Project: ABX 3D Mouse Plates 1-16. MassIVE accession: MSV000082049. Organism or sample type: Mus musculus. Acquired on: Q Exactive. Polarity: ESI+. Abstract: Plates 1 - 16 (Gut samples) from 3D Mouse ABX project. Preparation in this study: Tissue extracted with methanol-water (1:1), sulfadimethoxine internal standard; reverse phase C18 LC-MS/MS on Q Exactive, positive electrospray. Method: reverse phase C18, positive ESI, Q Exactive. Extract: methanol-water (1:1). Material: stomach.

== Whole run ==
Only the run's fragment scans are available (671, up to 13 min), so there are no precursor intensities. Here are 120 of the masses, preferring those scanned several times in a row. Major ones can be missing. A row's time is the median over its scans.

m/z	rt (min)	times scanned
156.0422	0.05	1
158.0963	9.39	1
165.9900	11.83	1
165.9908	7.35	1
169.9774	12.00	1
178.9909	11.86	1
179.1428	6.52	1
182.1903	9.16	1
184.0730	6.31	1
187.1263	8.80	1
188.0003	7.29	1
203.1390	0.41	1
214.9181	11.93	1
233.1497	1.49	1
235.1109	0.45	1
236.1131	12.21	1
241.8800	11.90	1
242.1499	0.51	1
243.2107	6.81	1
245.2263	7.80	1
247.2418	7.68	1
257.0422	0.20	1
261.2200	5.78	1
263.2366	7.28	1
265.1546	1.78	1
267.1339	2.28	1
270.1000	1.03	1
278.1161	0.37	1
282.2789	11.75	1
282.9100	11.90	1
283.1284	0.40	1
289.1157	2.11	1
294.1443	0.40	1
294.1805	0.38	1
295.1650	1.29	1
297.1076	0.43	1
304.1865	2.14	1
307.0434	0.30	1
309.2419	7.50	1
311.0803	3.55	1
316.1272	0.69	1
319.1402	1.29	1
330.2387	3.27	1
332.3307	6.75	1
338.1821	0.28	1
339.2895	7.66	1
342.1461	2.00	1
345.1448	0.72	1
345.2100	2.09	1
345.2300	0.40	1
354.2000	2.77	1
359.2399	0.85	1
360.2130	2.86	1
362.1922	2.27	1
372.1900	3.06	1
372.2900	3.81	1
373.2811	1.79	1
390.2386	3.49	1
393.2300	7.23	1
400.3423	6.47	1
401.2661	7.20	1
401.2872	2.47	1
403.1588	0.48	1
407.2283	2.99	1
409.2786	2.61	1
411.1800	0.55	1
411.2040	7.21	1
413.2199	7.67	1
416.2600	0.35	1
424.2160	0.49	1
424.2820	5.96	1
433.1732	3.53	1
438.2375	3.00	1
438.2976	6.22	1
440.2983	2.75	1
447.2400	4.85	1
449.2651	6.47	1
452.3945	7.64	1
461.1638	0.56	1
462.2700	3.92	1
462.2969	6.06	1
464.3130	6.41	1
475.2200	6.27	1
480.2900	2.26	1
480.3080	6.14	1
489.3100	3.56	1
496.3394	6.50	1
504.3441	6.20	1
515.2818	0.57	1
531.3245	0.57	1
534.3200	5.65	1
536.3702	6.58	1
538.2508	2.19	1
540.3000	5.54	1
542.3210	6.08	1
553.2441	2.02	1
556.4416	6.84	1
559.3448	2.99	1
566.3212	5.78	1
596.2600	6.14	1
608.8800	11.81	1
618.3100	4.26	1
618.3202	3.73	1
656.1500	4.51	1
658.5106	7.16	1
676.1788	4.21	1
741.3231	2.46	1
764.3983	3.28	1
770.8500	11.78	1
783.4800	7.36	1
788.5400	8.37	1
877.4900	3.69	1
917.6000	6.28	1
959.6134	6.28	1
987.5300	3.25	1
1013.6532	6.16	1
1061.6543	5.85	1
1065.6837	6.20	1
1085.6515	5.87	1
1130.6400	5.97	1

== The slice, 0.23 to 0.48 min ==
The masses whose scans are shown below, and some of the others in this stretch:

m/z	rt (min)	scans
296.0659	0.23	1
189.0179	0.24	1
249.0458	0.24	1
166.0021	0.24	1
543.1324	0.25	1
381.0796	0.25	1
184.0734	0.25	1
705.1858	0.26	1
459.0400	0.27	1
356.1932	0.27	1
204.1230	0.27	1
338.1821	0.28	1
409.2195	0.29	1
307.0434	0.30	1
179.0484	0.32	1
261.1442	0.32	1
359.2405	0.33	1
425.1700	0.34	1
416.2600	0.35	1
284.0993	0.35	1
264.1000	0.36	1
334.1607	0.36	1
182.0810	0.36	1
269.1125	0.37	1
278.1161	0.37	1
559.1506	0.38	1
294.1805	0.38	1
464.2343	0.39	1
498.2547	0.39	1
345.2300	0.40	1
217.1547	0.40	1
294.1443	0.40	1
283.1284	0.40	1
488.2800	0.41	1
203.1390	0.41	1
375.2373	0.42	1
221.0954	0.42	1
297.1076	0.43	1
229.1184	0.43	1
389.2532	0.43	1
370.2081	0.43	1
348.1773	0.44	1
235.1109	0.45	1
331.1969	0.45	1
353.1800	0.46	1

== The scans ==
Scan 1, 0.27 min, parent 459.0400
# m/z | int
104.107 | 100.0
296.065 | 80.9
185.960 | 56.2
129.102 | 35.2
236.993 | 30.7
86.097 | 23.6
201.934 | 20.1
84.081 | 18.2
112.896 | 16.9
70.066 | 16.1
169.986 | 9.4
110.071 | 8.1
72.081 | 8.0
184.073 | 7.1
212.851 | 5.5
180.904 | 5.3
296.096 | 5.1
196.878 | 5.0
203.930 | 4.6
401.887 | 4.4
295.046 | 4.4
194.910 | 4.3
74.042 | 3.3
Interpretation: Fragments with one fitting formula: 129.102 C6H13N2O+, 110.071 C5H8N3+, 104.107 C5H14NO+, 86.097 C5H12N+, 84.081 C5H10N+, 72.081 C4H10N+, 70.066 C4H8N+.

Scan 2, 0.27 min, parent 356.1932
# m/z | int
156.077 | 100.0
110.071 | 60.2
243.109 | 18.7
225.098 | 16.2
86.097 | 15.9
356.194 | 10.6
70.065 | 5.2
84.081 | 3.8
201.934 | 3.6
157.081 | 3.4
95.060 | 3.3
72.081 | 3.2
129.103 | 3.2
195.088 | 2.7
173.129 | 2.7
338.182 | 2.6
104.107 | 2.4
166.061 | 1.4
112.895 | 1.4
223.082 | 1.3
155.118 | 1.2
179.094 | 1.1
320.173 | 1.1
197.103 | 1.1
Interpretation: [M+H]+ of C15H25N5O5; a weak lead is CC(C)CC(NC(=O)C(N)CO)C(=O)NC(Cc1cnc[nH]1)C(=O)O or something close to it.
Peak assignments:
  356.194: precursor
  243.109: C9H15N4O4+
  225.098: C9H13N4O3+
  156.077: C6H10N3O2+
  110.071: C5H8N3+
  86.097: C5H12N+
  70.065: C4H8N+

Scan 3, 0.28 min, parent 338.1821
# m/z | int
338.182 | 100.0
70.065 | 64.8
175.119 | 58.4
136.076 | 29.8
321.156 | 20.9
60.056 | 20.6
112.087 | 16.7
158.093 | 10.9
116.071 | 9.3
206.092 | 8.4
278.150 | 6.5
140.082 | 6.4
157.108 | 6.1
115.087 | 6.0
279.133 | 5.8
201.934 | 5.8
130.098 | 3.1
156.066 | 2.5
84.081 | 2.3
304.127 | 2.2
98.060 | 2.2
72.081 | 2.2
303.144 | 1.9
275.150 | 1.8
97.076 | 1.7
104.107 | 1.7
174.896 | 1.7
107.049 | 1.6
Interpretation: The ion is C15H24N5O4+. Class: Carboxylic acids and derivatives.
Peak assignments:
  338.182: precursor
  321.156: C15H21N4O4+
  279.133: C14H19N2O4+
  278.150: C14H20N3O3+
  206.092: C10H12N3O2+
  175.119: C6H15N4O2+
  158.093: C6H12N3O2+
  157.108: C6H13N4O+
  140.082: C6H10N3O+
  136.076: C8H10NO+
  130.098: C5H12N3O+
  116.071: C5H10NO2+
  115.087: C5H11N2O+
  112.087: C5H10N3+
  70.065: C4H8N+

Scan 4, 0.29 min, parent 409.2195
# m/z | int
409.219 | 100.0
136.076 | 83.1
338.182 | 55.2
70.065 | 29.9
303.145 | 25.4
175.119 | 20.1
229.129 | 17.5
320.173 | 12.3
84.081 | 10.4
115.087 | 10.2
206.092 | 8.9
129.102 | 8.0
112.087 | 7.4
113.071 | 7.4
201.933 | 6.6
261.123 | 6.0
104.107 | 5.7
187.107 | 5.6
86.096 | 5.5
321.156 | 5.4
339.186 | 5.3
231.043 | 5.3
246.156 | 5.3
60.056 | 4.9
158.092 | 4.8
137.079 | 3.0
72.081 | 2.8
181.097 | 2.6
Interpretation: [M+H]+ of C18H28N6O5; a weak lead is Arg-Ser-Phe, NC(N)=NCCCC(N)C(=O)NC(CO)C(=O)NC(Cc1ccccc1)C(=O)O or something close to it. This scan alone may not settle the call.
Peak assignments:
  409.219: precursor
  338.182: C15H24N5O4+
  321.156: C15H21N4O4+
  303.145: C15H19N4O3+
  261.123: C14H17N2O3+
  246.156: C9H20N5O3+
  229.129: C9H17N4O3+
  206.092: C10H12N3O2+
  187.107: C8H15N2O3+
  175.119: C6H15N4O2+
  158.092: C6H12N3O2+
  136.076: C8H10NO+
  129.102: C6H13N2O+
  115.087: C5H11N2O+
  113.071: C5H9N2O+
  112.087: C5H10N3+
  104.107: C5H14NO+
  86.096: C5H12N+
  84.081: C5H10N+
  70.065: C4H8N+

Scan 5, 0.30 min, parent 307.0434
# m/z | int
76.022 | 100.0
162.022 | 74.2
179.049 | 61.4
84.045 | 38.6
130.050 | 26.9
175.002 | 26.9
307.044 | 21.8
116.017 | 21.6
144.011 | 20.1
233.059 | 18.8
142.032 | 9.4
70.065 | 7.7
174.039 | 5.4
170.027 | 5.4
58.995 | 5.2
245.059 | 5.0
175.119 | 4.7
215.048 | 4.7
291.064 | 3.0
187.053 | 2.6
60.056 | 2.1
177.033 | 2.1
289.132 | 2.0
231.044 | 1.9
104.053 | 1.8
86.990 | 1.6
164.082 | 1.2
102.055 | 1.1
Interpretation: Best ion formula, uncertain: C10H12KN4O5+. Another ion of the same compound would help confirm this. Much of the strong signal is not assigned to this ion.

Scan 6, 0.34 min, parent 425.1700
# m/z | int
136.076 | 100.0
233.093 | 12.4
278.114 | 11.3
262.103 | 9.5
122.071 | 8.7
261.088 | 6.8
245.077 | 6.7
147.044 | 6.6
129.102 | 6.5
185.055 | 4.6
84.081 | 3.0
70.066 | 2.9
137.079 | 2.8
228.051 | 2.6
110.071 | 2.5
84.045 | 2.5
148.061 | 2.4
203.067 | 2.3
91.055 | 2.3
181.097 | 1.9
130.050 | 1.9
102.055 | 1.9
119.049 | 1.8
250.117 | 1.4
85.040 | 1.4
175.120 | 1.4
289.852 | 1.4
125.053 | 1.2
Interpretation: Fragments with one fitting formula: 136.076 C8H10NO+, 129.102 C6H13N2O+, 122.071 C6H8N3+. Ranked ion formulas (unconfirmed): C15H29N4O8S+ 0.21.

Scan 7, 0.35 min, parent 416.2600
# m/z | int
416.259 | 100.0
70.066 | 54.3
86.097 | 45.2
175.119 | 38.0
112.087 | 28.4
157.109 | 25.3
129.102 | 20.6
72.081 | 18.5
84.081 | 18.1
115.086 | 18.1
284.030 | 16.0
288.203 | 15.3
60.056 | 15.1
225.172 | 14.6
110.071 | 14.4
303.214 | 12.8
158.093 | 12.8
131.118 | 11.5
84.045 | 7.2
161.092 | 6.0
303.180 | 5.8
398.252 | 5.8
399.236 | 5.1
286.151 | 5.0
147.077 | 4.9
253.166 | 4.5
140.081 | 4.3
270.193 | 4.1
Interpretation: Likely formula C17H33N7O5 ([M+H]+, ion C17H34N7O5+). Class: Polypeptides.
Chance of each structure for C17H33N7O5 [M+H]+:
  Arg-Ile-Gln, CCC(C)C(NC(=O)C(N)CCCN=C(N)N)C(=O)NC(CCC(N)=O)C(=O)O (18%)
  Arg-Leu-Gln, CC(C)CC(NC(=O)C(N)CCCN=C(N)N)C(=O)NC(CCC(N)=O)C(=O)O (9%)
  not listed (73%)
Peak assignments:
  416.259: precursor
  399.236: C17H31N6O5+
  398.252: C17H32N7O4+
  303.214: C12H27N6O3+
  288.203: C12H26N5O3+
  286.151: C11H20N5O4+
  270.193: C12H24N5O2+
  253.166: C12H21N4O2+
  225.172: C11H21N4O+
  175.119: C6H15N4O2+
  161.092: C6H13N2O3+
  158.093: C6H12N3O2+
  157.109: C6H13N4O+
  147.077: C5H11N2O3+
  140.081: C6H10N3O+
  131.118: C6H15N2O+
  129.102: C6H13N2O+
  115.086: C5H11N2O+
  112.087: C5H10N3+
  110.071: C5H8N3+
  86.097: C5H12N+
  84.081: C5H10N+
  84.045: C4H6NO+
  72.081: C4H10N+
  70.066: C4H8N+

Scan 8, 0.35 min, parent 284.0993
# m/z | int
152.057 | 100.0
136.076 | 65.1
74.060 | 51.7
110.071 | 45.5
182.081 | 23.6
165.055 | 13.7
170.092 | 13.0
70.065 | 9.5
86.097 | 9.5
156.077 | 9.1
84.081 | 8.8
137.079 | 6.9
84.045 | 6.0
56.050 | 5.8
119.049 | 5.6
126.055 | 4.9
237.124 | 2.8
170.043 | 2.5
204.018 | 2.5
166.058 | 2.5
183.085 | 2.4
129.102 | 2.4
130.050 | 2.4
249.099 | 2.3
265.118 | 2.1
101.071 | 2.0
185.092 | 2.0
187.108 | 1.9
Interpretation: [M+H]+ of C10H13N5O5; a weak lead is Guanosine, Nc1nc2c(ncn2C2OC(CO)C(O)C2O)c(=O)[nH]1 or something close to it. This scan alone may not settle the call.
Peak assignments:
  170.092: C7H12N3O2+
  156.077: C6H10N3O2+
  152.057: C5H6N5O+
  136.076: C8H10NO+
  126.055: C6H8NO2+
  110.071: C5H8N3+
  84.081: C5H10N+
  84.045: C4H6NO+
  74.060: C3H8NO+
  70.065: C4H8N+
  56.050: C3H6N+

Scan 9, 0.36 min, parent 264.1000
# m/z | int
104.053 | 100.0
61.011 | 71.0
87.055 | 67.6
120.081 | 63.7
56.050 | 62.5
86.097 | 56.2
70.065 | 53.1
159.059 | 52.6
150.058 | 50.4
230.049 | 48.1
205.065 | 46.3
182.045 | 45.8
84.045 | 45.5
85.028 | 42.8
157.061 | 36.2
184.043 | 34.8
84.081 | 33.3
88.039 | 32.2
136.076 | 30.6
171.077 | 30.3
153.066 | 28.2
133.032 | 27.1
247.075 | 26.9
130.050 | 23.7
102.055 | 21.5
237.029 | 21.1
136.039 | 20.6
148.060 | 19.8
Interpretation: Likely formula C9H17N3O4S ([M+H]+, ion C9H18N3O4S+). Class: Carboxylic acids and derivatives.
Chance of each structure for C9H17N3O4S [M+H]+:
  Asn-Met, CSCCC(NC(=O)C(N)CC(N)=O)C(=O)O (47%)
  not listed (53%)
Peak assignments:
  247.075: C9H15N2O4S+
  205.065: C7H13N2O3S+
  184.043: C8H10NO2S+
  171.077: C7H11N2O3+
  159.059: C6H11N2OS+
  157.061: C6H9N2O3+
  153.066: C7H9N2O2+
  150.058: C5H12NO2S+
  148.060: C5H10NO4+
  136.076: C8H10NO+
  136.039: C7H6NO2+
  133.032: C5H9O2S+
  130.050: C5H8NO3+
  120.081: C8H10N+
  104.053: C4H10NS+
  102.055: C4H8NO2+
  88.039: C3H6NO2+
  87.055: C3H7N2O+
  86.097: C5H12N+
  85.028: C4H5O2+
  84.081: C5H10N+
  84.045: C4H6NO+
  70.065: C4H8N+
  61.011: C2H5S+
  56.050: C3H6N+

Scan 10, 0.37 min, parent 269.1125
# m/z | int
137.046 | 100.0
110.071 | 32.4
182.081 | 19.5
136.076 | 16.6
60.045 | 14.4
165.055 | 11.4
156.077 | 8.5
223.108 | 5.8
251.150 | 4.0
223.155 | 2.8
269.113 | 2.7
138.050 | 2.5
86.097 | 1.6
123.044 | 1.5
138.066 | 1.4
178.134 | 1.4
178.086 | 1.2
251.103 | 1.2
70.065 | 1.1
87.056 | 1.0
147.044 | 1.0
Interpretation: Best ion formula, uncertain: C12H17N2O5+.

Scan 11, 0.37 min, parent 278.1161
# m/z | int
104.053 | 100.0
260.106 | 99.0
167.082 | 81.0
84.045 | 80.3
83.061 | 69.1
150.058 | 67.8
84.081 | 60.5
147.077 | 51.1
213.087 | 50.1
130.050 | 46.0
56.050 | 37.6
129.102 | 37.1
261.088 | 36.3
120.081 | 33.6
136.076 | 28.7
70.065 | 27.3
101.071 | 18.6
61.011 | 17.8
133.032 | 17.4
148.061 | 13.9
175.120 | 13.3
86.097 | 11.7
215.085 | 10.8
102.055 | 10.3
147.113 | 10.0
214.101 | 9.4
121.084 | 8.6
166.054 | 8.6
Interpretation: Likely formula C10H19N3O4S ([M+H]+, ion C10H20N3O4S+).
Chance of each structure for C10H19N3O4S [M+H]+:
  Gln-Met, CSCCC(NC(=O)C(N)CCC(N)=O)C(=O)O (23%)
  not listed (77%)
Peak assignments:
  260.106: C10H18N3O3S+
  215.085: C9H15N2O2S+
  214.101: C9H16N3OS+
  213.087: C9H13N2O4+
  167.082: C8H11N2O2+
  166.054: C5H12NO3S+
  150.058: C5H12NO2S+
  148.061: C5H10NO4+
  147.113: C6H15N2O2+
  147.077: C5H11N2O3+
  136.076: C8H10NO+
  133.032: C5H9O2S+
  130.050: C5H8NO3+
  129.102: C6H13N2O+
  120.081: C8H10N+
  104.053: C4H10NS+
  102.055: C4H8NO2+
  101.071: C4H9N2O+
  86.097: C5H12N+
  84.081: C5H10N+
  84.045: C4H6NO+
  83.061: C4H7N2+
  70.065: C4H8N+
  61.011: C2H5S+
  56.050: C3H6N+

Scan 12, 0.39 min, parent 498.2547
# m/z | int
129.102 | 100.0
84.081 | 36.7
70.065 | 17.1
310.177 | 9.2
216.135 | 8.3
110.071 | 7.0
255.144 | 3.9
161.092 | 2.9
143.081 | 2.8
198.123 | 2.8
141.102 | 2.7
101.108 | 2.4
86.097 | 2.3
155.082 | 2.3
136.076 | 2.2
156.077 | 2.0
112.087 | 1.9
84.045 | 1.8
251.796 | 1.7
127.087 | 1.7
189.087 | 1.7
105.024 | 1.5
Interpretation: [M+H]+ of C22H35N5O8; a weak lead is CC(O)C(N)C(=O)NC(CO)C(=O)NC(CCCCN)C(=O)NC(Cc1ccc(O)cc1)C(=O)O or something close to it. Class: Polypeptides.
Chance of each structure for C22H35N5O8 [M+H]+:
  CC(O)C(N)C(=O)NC(CO)C(=O)NC(CCCCN)C(=O)NC(Cc1ccc(O)cc1)C(=O)O (23%)
  CC(O)C(NC(=O)C(N)CO)C(=O)NC(CCCCN)C(=O)NC(Cc1ccc(O)cc1)C(=O)O (in silico) (8%)
  not listed (69%)
Peak assignments:
  310.177: C15H24N3O4+
  216.135: C9H18N3O3+
  129.102: C6H13N2O+
  110.071: C5H8N3+
  84.081: C5H10N+
  70.065: C4H8N+

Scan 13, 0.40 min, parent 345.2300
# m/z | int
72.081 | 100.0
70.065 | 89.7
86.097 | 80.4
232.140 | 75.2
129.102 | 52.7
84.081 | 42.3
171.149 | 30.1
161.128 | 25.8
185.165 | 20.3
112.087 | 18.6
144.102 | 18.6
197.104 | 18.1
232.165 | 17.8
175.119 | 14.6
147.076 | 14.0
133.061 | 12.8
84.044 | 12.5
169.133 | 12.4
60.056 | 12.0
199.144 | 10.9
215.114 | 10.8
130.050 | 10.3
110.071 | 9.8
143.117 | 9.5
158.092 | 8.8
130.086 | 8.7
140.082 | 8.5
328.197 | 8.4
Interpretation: Fragments with one fitting formula: 161.128 C7H17N2O2+, 158.092 C6H12N3O2+, 144.102 C7H14NO2+, 140.082 C6H10N3O+, 130.086 C6H12NO2+, 130.050 C5H8NO3+, 129.102 C6H13N2O+, 112.087 C5H10N3+, 110.071 C5H8N3+, 86.097 C5H12N+, 84.081 C5H10N+, 84.044 C4H6NO+, 72.081 C4H10N+, 70.065 C4H8N+.

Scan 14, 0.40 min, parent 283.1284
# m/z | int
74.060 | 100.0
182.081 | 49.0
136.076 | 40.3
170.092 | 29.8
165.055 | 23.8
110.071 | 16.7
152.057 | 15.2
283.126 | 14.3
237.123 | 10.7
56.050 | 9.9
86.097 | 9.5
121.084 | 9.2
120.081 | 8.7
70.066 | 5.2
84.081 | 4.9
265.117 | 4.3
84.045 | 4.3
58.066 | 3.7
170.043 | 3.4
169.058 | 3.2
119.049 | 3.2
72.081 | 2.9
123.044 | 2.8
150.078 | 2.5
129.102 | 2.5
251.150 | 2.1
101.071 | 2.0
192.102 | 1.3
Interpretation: [M+H]+ of C13H18N2O5; probably Thr-Tyr, CC(O)C(N)C(=O)NC(Cc1ccc(O)cc1)C(=O)O or a near isomer.
Peak assignments:
  283.126: precursor
  265.117: C13H17N2O4+
  237.123: C12H17N2O3+
  182.081: C9H12NO3+
  165.055: C9H9O3+
  136.076: C8H10NO+
  120.081: C8H10N+
  86.097: C5H12N+
  84.081: C5H10N+
  84.045: C4H6NO+
  74.060: C3H8NO+
  70.066: C4H8N+
  56.050: C3H6N+

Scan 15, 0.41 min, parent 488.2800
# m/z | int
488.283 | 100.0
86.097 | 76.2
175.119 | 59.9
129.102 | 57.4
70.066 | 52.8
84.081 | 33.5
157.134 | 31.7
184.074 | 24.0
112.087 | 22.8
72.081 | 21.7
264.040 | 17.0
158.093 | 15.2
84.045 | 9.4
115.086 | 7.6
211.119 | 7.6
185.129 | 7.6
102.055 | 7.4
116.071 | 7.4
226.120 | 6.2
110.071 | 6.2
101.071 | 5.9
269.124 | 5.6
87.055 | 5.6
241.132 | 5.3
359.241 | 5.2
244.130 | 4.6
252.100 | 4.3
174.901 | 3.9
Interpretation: Fragments with one fitting formula: 157.134 C8H17N2O+, 129.102 C6H13N2O+, 116.071 C5H10NO2+, 115.086 C5H11N2O+, 110.071 C5H8N3+, 102.055 C4H8NO2+, 101.071 C4H9N2O+, 87.055 C3H7N2O+, 86.097 C5H12N+, 84.081 C5H10N+, 84.045 C4H6NO+, 72.081 C4H10N+, 70.066 C4H8N+.

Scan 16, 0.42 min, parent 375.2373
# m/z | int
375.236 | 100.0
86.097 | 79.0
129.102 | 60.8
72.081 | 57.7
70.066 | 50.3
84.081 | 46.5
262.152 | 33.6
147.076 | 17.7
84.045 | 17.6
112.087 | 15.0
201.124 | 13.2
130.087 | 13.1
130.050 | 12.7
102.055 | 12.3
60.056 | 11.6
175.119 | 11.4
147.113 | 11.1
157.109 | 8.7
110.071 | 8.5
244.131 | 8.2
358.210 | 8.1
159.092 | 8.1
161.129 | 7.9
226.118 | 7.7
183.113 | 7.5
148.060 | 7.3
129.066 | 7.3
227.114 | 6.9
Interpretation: Fragments with one fitting formula: 161.129 C7H17N2O2+, 159.092 C10H11N2+, 157.109 C6H13N4O+, 147.113 C6H15N2O2+, 147.076 C5H11N2O3+, 130.087 C6H12NO2+, 130.050 C5H8NO3+, 129.102 C6H13N2O+, 129.066 C5H9N2O2+, 112.087 C5H10N3+, 110.071 C5H8N3+, 102.055 C4H8NO2+, 86.097 C5H12N+, 84.081 C5H10N+, 84.045 C4H6NO+, 72.081 C4H10N+, 70.066 C4H8N+. Ranked ion formulas (unconfirmed): C20H31N4O3+ 0.43.

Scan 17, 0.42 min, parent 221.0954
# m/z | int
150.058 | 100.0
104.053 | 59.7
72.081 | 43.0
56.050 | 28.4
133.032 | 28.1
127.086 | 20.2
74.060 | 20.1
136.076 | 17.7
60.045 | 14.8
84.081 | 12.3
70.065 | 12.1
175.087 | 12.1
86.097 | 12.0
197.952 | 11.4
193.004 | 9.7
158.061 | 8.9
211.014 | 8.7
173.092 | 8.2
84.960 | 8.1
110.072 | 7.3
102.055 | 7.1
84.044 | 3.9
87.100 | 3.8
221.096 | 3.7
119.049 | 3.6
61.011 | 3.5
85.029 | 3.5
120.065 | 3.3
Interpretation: [M+H]+ of C8H16N2O3S; a weak lead is Alanyl-methionine, CSCCC(NC(=O)C(C)N)C(=O)O or something close to it.
Peak assignments:
  221.096: precursor
  173.092: C7H13N2O3+
  150.058: C5H12NO2S+
  136.076: C8H10NO+
  133.032: C5H9O2S+
  127.086: C6H11N2O+
  104.053: C4H10NS+
  102.055: C4H8NO2+
  86.097: C5H12N+
  84.081: C5H10N+
  74.060: C3H8NO+
  72.081: C4H10N+
  70.065: C4H8N+
  60.045: C2H6NO+
  56.050: C3H6N+

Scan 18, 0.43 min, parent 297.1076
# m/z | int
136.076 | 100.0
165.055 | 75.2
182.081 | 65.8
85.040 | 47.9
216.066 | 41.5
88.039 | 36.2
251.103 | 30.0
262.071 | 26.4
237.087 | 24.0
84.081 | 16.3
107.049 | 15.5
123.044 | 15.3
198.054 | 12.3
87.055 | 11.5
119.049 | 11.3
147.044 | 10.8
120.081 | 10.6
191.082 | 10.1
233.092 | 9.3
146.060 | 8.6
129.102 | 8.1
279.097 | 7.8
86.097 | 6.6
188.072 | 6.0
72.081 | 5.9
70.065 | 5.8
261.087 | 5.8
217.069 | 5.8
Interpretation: [M+H]+ of C13H16N2O6; probably Aspartyltyrosine, NC(CC(=O)O)C(=O)NC(Cc1ccc(O)cc1)C(=O)O or a near isomer. Class: Carboxylic acids and derivatives.
Peak assignments:
  279.097: C13H15N2O5+
  262.071: C13H12NO5+
  261.087: C13H13N2O4+
  251.103: C12H15N2O4+
  237.087: C11H13N2O4+
  233.092: C12H13N2O3+
  216.066: C12H10NO3+
  198.054: C12H8NO2+
  191.082: C10H11N2O2+
  188.072: C11H10NO2+
  182.081: C9H12NO3+
  165.055: C9H9O3+
  147.044: C9H7O2+
  146.060: C9H8NO+
  136.076: C8H10NO+
  129.102: C6H13N2O+
  123.044: C7H7O2+
  120.081: C8H10N+
  119.049: C8H7O+
  107.049: C7H7O+
  88.039: C3H6NO2+
  87.055: C3H7N2O+
  86.097: C5H12N+
  85.040: C3H5N2O+
  84.081: C5H10N+
  72.081: C4H10N+
  70.065: C4H8N+

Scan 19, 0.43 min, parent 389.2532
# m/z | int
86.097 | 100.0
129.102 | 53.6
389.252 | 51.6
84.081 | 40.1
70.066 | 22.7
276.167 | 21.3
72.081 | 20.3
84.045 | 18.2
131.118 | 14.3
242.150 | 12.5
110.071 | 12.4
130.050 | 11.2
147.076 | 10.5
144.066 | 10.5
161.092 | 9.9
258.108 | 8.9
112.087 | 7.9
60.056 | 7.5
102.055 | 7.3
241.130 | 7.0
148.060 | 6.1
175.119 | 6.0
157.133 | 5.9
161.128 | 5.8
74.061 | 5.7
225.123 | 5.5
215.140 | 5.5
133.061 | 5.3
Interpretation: Fragments with one fitting formula: 161.128 C7H17N2O2+, 161.092 C6H13N2O3+, 157.133 C8H17N2O+, 147.076 C5H11N2O3+, 144.066 C6H10NO3+, 131.118 C6H15N2O+, 130.050 C5H8NO3+, 129.102 C6H13N2O+, 112.087 C5H10N3+, 110.071 C5H8N3+, 102.055 C4H8NO2+, 86.097 C5H12N+, 84.081 C5H10N+, 84.045 C4H6NO+, 74.061 C3H8NO+, 72.081 C4H10N+, 70.066 C4H8N+.

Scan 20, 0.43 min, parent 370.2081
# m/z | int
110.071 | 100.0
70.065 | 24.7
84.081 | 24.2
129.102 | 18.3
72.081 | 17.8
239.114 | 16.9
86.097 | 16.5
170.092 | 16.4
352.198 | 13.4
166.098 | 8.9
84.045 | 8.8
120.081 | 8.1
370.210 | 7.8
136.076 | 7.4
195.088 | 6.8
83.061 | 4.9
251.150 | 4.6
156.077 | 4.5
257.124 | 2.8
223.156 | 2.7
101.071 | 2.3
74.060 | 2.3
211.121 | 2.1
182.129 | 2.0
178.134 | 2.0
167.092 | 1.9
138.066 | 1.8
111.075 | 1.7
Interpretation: Likely formula C16H27N5O5 ([M+H]+, ion C16H28N5O5+).
Peak assignments:
  370.210: precursor
  352.198: C16H26N5O4+
  251.150: C12H19N4O2+
  239.114: C10H15N4O3+
  195.088: C8H11N4O2+
  170.092: C7H12N3O2+
  166.098: C8H12N3O+
  156.077: C6H10N3O2+
  136.076: C8H10NO+
  129.102: C6H13N2O+
  120.081: C8H10N+
  110.071: C5H8N3+
  86.097: C5H12N+
  84.081: C5H10N+
  84.045: C4H6NO+
  83.061: C4H7N2+
  72.081: C4H10N+
  70.065: C4H8N+

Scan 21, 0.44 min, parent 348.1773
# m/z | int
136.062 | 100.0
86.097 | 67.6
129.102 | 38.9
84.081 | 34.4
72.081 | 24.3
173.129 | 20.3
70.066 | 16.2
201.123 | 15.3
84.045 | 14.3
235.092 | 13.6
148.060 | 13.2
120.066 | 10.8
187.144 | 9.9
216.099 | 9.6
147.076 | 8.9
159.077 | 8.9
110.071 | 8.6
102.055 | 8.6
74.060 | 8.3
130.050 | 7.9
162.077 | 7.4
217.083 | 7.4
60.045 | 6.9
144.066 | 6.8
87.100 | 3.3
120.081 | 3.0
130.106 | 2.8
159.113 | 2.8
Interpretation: Likely formula C14H25N3O7 ([M+H]+, ion C14H26N3O7+). This scan alone may not settle the call.
Chance of each structure for C14H25N3O7 [M+H]+:
  Leu-Ser-Glu, CC(C)CC(N)C(=O)NC(CO)C(=O)NC(CCC(=O)O)C(=O)O (10%)
  not listed (90%)
Peak assignments:
  235.092: C8H15N2O6+
  217.083: C8H13N2O5+
  201.123: C9H17N2O3+
  187.144: C9H19N2O2+
  173.129: C8H17N2O2+
  162.077: C6H12NO4+
  159.077: C6H11N2O3+
  148.060: C5H10NO4+
  147.076: C5H11N2O3+
  144.066: C6H10NO3+
  130.050: C5H8NO3+
  129.102: C6H13N2O+
  120.066: C4H10NO3+
  110.071: C5H8N3+
  102.055: C4H8NO2+
  86.097: C5H12N+
  84.081: C5H10N+
  84.045: C4H6NO+
  74.060: C3H8NO+
  72.081: C4H10N+
  70.066: C4H8N+
  60.045: C2H6NO+

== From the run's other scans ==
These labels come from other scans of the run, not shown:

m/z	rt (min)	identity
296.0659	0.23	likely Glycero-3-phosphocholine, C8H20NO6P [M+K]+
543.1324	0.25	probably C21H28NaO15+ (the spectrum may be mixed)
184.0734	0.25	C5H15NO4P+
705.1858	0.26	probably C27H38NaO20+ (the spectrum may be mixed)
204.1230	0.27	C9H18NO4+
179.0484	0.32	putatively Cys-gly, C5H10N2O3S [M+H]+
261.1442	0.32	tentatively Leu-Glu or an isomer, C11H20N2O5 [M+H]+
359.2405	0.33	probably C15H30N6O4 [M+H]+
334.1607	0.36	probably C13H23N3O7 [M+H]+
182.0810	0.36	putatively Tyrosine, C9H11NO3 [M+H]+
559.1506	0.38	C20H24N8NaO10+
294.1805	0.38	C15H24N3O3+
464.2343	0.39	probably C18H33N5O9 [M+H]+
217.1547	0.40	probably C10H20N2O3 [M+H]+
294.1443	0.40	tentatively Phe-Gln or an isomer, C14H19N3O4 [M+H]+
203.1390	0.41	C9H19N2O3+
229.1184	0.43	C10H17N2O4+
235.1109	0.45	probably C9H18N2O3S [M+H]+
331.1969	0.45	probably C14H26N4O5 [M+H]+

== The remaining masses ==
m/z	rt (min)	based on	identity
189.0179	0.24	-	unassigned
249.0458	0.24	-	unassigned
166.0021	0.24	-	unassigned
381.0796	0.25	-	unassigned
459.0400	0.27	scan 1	unassigned
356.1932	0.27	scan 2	tentatively CC(C)CC(NC(=O)C(N)CO)C(=O)NC(Cc1cnc[nH]1)C(=O)O or an isomer, C15H25N5O5 [M+H]+
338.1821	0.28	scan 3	C15H24N5O4+
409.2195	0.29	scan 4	tentatively Arg-Ser-Phe or an isomer, C18H28N6O5 [M+H]+
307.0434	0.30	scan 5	tentatively C10H12KN4O5+ (the spectrum may be mixed)
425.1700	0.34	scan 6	unassigned
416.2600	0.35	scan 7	probably C17H33N7O5 [M+H]+
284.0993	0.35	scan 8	tentatively Guanosine or an isomer, C10H13N5O5 [M+H]+
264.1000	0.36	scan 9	probably C9H17N3O4S [M+H]+
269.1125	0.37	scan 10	tentatively C12H17N2O5+
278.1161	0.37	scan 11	probably C10H19N3O4S [M+H]+
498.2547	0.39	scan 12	tentatively CC(O)C(N)C(=O)NC(CO)C(=O)NC(CCCCN)C(=O)NC(Cc1ccc(O)cc1)C(=O)O or an isomer, C22H35N5O8 [M+H]+
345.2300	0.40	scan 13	unassigned
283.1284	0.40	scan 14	likely Thr-Tyr or an isomer, C13H18N2O5 [M+H]+
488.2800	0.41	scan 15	unassigned
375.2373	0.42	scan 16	unassigned
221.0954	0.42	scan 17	tentatively Alanyl-methionine or an isomer, C8H16N2O3S [M+H]+
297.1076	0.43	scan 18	likely Aspartyltyrosine or an isomer, C13H16N2O6 [M+H]+
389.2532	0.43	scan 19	unassigned
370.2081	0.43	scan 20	probably C16H27N5O5 [M+H]+
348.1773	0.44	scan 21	probably C14H25N3O7 [M+H]+
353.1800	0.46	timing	probably [M+Na]+ of the molecule that gives 331.1969 (C14H26N4O5)

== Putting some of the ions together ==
- At 0.45 min, 2 masses probably come from one molecule, C14H26N4O5: 331.1969 [M+H]+ and 353.1800 [M+Na]+.